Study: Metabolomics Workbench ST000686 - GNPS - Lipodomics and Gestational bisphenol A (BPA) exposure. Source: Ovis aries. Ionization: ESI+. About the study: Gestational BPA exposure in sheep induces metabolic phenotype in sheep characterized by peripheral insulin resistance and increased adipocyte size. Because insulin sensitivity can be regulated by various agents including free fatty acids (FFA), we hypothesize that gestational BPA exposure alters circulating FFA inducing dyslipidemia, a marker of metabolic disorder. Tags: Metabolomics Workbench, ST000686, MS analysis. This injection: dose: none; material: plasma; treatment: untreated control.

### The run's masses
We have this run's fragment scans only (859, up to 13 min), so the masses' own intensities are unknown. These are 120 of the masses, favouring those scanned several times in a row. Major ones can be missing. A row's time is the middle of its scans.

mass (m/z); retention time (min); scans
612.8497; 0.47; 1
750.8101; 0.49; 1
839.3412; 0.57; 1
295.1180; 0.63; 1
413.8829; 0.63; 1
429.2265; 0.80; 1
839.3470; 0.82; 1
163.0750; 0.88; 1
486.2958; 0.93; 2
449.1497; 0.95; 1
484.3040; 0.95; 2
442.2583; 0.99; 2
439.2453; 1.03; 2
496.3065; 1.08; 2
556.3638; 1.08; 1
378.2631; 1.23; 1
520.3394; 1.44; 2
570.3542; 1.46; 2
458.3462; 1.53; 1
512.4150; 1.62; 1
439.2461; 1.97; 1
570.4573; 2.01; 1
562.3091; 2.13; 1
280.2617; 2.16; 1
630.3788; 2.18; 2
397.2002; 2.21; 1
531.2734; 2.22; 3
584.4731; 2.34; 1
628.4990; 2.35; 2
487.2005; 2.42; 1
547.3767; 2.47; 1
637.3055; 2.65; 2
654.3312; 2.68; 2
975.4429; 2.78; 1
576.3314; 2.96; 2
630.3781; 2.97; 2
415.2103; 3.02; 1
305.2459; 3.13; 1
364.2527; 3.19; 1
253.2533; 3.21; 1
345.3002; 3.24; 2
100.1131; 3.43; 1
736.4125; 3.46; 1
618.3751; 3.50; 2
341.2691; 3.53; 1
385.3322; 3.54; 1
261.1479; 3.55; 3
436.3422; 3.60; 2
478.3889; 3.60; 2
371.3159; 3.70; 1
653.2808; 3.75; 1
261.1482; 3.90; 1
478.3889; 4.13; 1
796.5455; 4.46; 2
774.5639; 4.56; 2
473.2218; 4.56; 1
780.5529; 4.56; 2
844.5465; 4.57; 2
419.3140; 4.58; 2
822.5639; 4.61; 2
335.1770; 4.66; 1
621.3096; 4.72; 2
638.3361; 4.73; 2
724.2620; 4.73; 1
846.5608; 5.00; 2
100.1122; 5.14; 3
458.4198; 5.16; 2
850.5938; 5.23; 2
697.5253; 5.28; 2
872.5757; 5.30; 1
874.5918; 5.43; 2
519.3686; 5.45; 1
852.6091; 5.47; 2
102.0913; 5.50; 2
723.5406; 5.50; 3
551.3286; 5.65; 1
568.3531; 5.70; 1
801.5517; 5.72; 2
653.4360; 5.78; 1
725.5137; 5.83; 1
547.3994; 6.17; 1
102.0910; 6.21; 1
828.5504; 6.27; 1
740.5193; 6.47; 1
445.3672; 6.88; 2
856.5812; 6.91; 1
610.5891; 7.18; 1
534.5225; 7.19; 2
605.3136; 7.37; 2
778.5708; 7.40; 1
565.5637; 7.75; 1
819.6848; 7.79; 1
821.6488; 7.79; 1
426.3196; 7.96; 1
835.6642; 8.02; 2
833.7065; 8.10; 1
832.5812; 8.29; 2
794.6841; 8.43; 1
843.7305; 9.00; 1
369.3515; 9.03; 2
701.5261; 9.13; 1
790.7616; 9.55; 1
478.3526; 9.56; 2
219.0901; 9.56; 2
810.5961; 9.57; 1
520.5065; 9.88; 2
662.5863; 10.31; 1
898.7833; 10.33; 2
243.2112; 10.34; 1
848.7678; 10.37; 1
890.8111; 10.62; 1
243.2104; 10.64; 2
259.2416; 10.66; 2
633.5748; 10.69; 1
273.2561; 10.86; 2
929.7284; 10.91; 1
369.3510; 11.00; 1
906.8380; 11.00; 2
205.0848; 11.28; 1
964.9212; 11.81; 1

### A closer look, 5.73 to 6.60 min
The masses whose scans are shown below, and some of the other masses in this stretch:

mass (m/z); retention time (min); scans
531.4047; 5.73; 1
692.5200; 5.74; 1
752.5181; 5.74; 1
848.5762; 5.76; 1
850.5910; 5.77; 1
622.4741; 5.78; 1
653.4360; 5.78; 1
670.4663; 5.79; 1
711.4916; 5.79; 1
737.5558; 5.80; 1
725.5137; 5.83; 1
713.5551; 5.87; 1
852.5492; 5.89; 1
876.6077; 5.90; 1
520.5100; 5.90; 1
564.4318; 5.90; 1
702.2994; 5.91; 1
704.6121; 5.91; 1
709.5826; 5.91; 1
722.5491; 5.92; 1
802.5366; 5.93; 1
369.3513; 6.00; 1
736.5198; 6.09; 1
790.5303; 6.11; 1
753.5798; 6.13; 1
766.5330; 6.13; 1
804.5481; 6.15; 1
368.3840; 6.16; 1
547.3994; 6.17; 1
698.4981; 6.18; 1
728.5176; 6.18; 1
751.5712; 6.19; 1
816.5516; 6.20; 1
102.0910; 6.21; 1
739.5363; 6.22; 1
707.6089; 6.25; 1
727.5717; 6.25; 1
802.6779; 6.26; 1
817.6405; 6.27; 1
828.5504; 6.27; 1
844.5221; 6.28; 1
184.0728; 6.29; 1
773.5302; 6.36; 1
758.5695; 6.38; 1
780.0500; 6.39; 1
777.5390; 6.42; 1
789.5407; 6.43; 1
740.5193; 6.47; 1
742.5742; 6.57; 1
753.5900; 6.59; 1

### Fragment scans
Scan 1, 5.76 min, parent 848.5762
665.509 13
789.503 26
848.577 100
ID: Probably PC 38:4;O, C46H84NO9P, as [M+Na]+.
Peak assignments: m/z 848.577 precursor | m/z 789.503 C43H75NaO9P+ loss of C3H9N

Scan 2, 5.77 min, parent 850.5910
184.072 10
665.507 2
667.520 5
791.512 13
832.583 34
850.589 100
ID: Probably PC 40:6;O, C48H84NO9P, as [M+H]+.
Peak assignments: m/z 850.589 precursor | m/z 832.583 C48H83NO8P+ loss of H2O | m/z 667.520 C43H72O3P+ | m/z 665.507 C36H74O8P+ | m/z 184.072 C5H15NO4P+

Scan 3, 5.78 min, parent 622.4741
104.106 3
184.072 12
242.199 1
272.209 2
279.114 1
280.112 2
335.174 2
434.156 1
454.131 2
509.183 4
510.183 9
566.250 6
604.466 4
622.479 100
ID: Neutral losses: H2O to 604.466. Low-mass fragments fit 104.106 C5H14NO+. Commonly read as 104.106 (choline), though other structures fit.

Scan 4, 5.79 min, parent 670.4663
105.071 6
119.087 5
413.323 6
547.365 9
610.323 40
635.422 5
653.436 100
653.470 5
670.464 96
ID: Tentatively CCCCCCCCCCCCCCCCCC(=O)OCC(O)C1OC(c2ccc(C)cc2)OC2COC(c3ccc(C)cc3)OC21 or a related isomer (C40H60O7, [M+NH4]+).
Peak assignments: m/z 670.464 precursor | m/z 653.436 C40H61O7+ loss of NH3 | m/z 547.365 C32H51O7+ | m/z 413.323 C24H45O5+ | m/z 105.071 C8H9+

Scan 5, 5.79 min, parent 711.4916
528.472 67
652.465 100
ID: Best ion formula, uncertain: C42H67N2O7+. Another ion of the same compound would help confirm this.

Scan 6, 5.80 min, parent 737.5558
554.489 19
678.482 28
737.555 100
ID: Ion C40H79N2NaO6P+, likely [M+Na]+ of C40H79N2O6P; structure open.
Peak assignments: m/z 737.555 precursor | m/z 678.482 C37H70NNaO6P+ loss of C3H9N

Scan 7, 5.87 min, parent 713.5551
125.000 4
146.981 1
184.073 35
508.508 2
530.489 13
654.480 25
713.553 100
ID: Ion formula C38H79N2NaO6P+; adduct and structure open. Class: Sphingolipids.
Peak assignments: m/z 713.553 precursor | m/z 654.480 C35H70NNaO6P+ loss of C3H9N | m/z 508.508 C33H66NO2+

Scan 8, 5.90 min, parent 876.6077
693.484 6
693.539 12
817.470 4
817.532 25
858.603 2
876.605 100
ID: Ion C48H88NNaO9P+, likely [M+Na]+ of C48H88NO9P; structure open. Class: Glycerophospholipids.
Peak assignments: m/z 876.605 precursor | m/z 858.603 C48H86NNaO8P+ loss of H2O | m/z 817.532 C45H79NaO9P+ loss of C3H9N

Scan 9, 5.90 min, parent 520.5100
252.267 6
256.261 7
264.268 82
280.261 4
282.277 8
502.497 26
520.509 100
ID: Ion formula C34H66NO2+; adduct and structure open. Class: Sphingolipids.
Peak assignments: m/z 520.509 precursor | m/z 502.497 C34H64NO+ loss of H2O | m/z 282.277 C18H36NO+ | m/z 264.268 C18H34N+ | m/z 256.261 C16H34NO+ | m/z 252.267 C17H34N+

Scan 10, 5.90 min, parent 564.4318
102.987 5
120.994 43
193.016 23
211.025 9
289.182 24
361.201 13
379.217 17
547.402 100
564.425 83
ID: Tentatively Propanoic acid, 3,3'-sulfonylbis-, didodecyl ester, CCCCCCCCCCCCOC(=O)CCS(=O)(=O)CCC(=O)OCCCCCCCCCCCC or a related isomer (C30H58O6S, [M+NH4]+).
Peak assignments: m/z 564.425 precursor | m/z 547.402 C30H59O6S+ loss of NH3 | m/z 379.217 C18H35O6S+ | m/z 289.182 C15H29O3S+ | m/z 211.025 C6H11O6S+ | m/z 193.016 C6H9O5S+ | m/z 120.994 C3H5O3S+

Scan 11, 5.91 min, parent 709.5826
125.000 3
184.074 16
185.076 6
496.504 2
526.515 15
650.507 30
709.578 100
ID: Neutral losses: C3H9N to 650.507. Ranked ion formulas (unconfirmed): C38H82N2O7P+ 0.23.

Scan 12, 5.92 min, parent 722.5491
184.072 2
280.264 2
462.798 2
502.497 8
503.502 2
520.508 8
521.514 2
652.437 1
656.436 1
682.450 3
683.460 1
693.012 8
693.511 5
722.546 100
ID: Best ion formula, uncertain: C40H78NNaO6P+. Another ion of the same compound would help confirm this.
Peak assignments: m/z 722.546 precursor | m/z 280.264 C18H34NO+

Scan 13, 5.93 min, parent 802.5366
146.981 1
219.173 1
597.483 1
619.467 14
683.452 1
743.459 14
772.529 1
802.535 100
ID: Probably PC 36:5, C44H78NO8P, as [M+Na]+.
Peak assignments: m/z 802.535 precursor | m/z 772.529 C43H76NNaO7P+ loss of CH2O | m/z 743.459 C41H69NaO8P+ loss of C3H9N | m/z 146.981 C2H5NaO4P+

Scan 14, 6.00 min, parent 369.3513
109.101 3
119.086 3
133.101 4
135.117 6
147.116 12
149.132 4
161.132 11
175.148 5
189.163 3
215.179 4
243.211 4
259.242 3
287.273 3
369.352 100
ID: Ion formula C27H45+; adduct and structure open. Class: Steroids and steroid derivatives.
Peak assignments: m/z 369.352 precursor | m/z 287.273 C21H35+ loss of C6H10 | m/z 259.242 C19H31+ | m/z 243.211 C18H27+ | m/z 215.179 C16H23+ | m/z 189.163 C14H21+ | m/z 175.148 C13H19+ | m/z 161.132 C12H17+ | m/z 149.132 C11H17+ | m/z 147.116 C11H15+ | m/z 135.117 C10H15+ | m/z 133.101 C10H13+ | m/z 119.086 C9H11+ | m/z 109.101 C8H13+

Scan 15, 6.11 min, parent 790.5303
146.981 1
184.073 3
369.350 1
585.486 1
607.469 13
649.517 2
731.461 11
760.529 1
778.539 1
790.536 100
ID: Best ion formula, uncertain: C43H78NNaO8P+. Another ion of the same compound would help confirm this.
Peak assignments: m/z 790.536 precursor | m/z 760.529 C42H76NNaO7P+ loss of CH2O | m/z 731.461 C40H69NaO8P+ loss of C3H9N | m/z 146.981 C2H5NaO4P+

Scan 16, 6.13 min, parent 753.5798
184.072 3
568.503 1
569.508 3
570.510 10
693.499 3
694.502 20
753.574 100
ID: Tentatively the lipid SM 36:2;O2 (C41H81N2O6P, [M+Na]+). The selected precursor is its M+2 isotope peak.

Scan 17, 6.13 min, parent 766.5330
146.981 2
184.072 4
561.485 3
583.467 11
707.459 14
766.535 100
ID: Ion C41H78NNaO8P+, likely [M+Na]+ of C41H78NO8P; structure open. Class: Glycerophospholipids.
Peak assignments: m/z 766.535 precursor | m/z 707.459 C38H69NaO8P+ loss of C3H9N | m/z 146.981 C2H5NaO4P+

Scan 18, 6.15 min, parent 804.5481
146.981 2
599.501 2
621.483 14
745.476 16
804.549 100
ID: Ion C44H80NNaO8P+, likely [M+Na]+ of C44H80NO8P; structure open. Class: Glycerophospholipids.
Peak assignments: m/z 804.549 precursor | m/z 745.476 C41H71NaO8P+ loss of C3H9N | m/z 146.981 C2H5NaO4P+

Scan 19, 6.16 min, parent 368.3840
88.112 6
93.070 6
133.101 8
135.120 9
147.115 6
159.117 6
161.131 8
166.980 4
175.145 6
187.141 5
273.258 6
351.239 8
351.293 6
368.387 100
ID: Low-mass fragments fit 159.117 C12H15+, 133.101 C10H13+, 93.070 C7H9+, 88.112 C5H14N+.

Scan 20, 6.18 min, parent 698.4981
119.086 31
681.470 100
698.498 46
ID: Best ion formula, uncertain: C42H68NO7+.
Chance of each structure for C42H64O7 [M+NH4]+: CCCCCCCCCCCCCCCCCC(=O)OCC(O)C1OC(c2ccc(C)c(C)c2)OC2COC(c3ccc(C)c(C)c3)OC21, p=14% | not listed, p=86%
Peak assignments: m/z 698.498 precursor | m/z 681.470 C42H65O7+ loss of NH3 | m/z 119.086 C9H11+

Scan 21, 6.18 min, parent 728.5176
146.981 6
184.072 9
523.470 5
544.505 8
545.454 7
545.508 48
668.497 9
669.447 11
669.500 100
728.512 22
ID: Tentatively the lipid PC 30:0 (C38H76NO8P, [M+Na]+). Another ion of the same compound would help confirm this.
Peak assignments: m/z 728.512 precursor | m/z 669.447 C35H67NaO8P+ loss of C3H9N | m/z 668.497 C36H72NNaO6P+ loss of C2H4O2 | m/z 146.981 C2H5NaO4P+

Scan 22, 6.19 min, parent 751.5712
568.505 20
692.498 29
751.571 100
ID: Lipid SM 36:2;O2 (C41H81N2O6P, [M+Na]+); chains and positions are not fixed.
Peak assignments: m/z 751.571 precursor | m/z 692.498 C38H72NNaO6P+ loss of C3H9N

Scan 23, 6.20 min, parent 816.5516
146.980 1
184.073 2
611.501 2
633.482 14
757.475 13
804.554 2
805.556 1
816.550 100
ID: Ion C45H80NNaO8P+, likely [M+Na]+ of C45H80NO8P; structure open. Class: Glycerophospholipids.
Peak assignments: m/z 816.550 precursor | m/z 757.475 C42H71NaO8P+ loss of C3H9N | m/z 146.980 C2H5NaO4P+

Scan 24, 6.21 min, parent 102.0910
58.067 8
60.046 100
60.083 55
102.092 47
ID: Best ion formula, uncertain: C5H12NO+.

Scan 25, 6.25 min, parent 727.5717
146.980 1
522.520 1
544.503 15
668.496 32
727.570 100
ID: Ion C39H81N2NaO6P+, likely [M+Na]+ of C39H81N2O6P; structure open. Class: Sphingolipids.
Peak assignments: m/z 727.570 precursor | m/z 668.496 C36H72NNaO6P+ loss of C3H9N | m/z 522.520 C34H68NO2+

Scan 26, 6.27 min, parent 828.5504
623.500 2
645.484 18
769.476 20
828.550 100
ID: Ion C46H80NNaO8P+, likely [M+Na]+ of C46H80NO8P; structure open. Class: Glycerophospholipids.
Peak assignments: m/z 828.550 precursor | m/z 769.476 C43H71NaO8P+ loss of C3H9N

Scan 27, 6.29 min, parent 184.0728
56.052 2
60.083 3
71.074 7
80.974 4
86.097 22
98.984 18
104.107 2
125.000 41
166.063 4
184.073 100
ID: Ion formula C5H15NO4P+; adduct and structure open.
Peak assignments: m/z 184.073 precursor | m/z 166.063 C5H13NO3P+ loss of H2O | m/z 125.000 C2H6O4P+ loss of C3H9N | m/z 104.107 C5H14NO+ loss of HPO3 | m/z 98.984 H4O4P+ loss of C5H11N | m/z 86.097 C5H12N+ loss of H3PO4 | m/z 80.974 H2O3P+

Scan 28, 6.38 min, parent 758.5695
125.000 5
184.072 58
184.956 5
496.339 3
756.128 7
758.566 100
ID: Lipid: PC 34:2 (C42H80NO8P, [M+H]+).
Peak assignments: m/z 758.566 precursor | m/z 496.339 C24H51NO7P+ | m/z 184.072 C5H15NO4P+ | m/z 125.000 C2H6O4P+

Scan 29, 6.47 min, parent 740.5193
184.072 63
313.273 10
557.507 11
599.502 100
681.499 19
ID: Ion formula C41H75NO8P+; adduct and structure open. Class: Glycerophospholipids.
Peak assignments: m/z 599.502 C39H67O4+ | m/z 557.507 C34H70O3P+ | m/z 313.273 C19H37O3+ | m/z 184.072 C5H15NO4P+

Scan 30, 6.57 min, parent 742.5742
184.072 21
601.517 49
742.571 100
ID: Ion C42H81NO7P+, likely [M+H]+ of C42H80NO7P; structure open.
Peak assignments: m/z 742.571 precursor | m/z 601.517 C39H69O4+ | m/z 184.072 C5H15NO4P+

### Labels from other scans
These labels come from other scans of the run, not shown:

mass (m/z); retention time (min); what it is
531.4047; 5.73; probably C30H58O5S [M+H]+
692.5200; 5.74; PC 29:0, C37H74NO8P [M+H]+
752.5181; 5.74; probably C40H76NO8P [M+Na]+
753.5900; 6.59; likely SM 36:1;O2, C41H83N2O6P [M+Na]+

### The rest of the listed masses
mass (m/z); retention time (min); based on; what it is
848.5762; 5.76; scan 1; likely PC 38:4;O, C46H84NO9P [M+Na]+
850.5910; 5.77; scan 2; likely PC 40:6;O, C48H84NO9P [M+H]+
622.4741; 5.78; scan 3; not assigned
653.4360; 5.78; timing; probably [M+H]+ of the molecule that gives 670.4663 (C40H60O7), usually a lab contaminant
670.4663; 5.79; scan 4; tentatively CCCCCCCCCCCCCCCCCC(=O)OCC(O)C1OC(c2ccc(C)cc2)OC2COC(c3ccc(C)cc3)OC21 or an isomer, C40H60O7 [M+NH4]+, usually a lab contaminant
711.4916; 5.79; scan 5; tentatively C42H67N2O7+
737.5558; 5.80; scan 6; probably C40H79N2O6P [M+Na]+
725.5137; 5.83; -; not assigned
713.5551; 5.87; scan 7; C38H79N2NaO6P+
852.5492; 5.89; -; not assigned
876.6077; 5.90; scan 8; probably C48H88NO9P [M+Na]+
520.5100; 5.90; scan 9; C34H66NO2+
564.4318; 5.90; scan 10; tentatively Propanoic acid, 3,3'-sulfonylbis-, didodecyl ester or an isomer, C30H58O6S [M+NH4]+, usually a lab contaminant
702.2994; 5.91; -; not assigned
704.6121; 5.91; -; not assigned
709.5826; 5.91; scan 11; not assigned
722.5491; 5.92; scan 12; tentatively C40H78NNaO6P+
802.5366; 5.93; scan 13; likely PC 36:5, C44H78NO8P [M+Na]+
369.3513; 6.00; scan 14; C27H45+
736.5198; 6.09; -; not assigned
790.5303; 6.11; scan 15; tentatively C43H78NNaO8P+
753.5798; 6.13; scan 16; perhaps an isotope peak of C41H81N2NaO6P+
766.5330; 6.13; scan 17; probably C41H78NO8P [M+Na]+
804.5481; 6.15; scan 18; probably C44H80NO8P [M+Na]+
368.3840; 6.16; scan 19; not assigned
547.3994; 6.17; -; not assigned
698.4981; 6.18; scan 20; tentatively C42H68NO7+
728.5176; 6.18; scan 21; tentatively PC 30:0, C38H76NO8P [M+Na]+
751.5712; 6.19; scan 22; SM 36:2;O2, C41H81N2O6P [M+Na]+
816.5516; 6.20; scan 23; probably C45H80NO8P [M+Na]+
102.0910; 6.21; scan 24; tentatively C5H12NO+
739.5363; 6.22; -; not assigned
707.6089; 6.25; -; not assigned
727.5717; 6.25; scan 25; probably C39H81N2O6P [M+Na]+
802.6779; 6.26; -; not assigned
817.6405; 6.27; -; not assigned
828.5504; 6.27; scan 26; probably C46H80NO8P [M+Na]+
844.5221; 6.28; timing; probably [M+K]+ of the molecule that gives 828.5504 (C46H80NO8P)
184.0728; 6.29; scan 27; C5H15NO4P+
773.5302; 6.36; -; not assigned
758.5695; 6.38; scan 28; PC 34:2, C42H80NO8P [M+H]+
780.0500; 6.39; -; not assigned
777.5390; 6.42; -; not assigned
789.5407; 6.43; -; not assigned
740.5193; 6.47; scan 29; C41H75NO8P+
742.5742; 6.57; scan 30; probably C42H80NO7P [M+H]+

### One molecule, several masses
- At 5.79 min, 2 masses probably come from one molecule, tentatively CCCCCCCCCCCCCCCCCC(=O)OCC(O)C1OC(c2ccc(C)cc2)OC2COC(c3ccc(C)cc3)OC21 or an isomer (C40H60O7), usually a lab contaminant: 670.4663 [M+NH4]+ and 653.4360 [M+H]+.
- At 6.27 min, 2 masses probably come from one molecule, C46H80NO8P: 828.5504 [M+Na]+ and 844.5221 [M+K]+.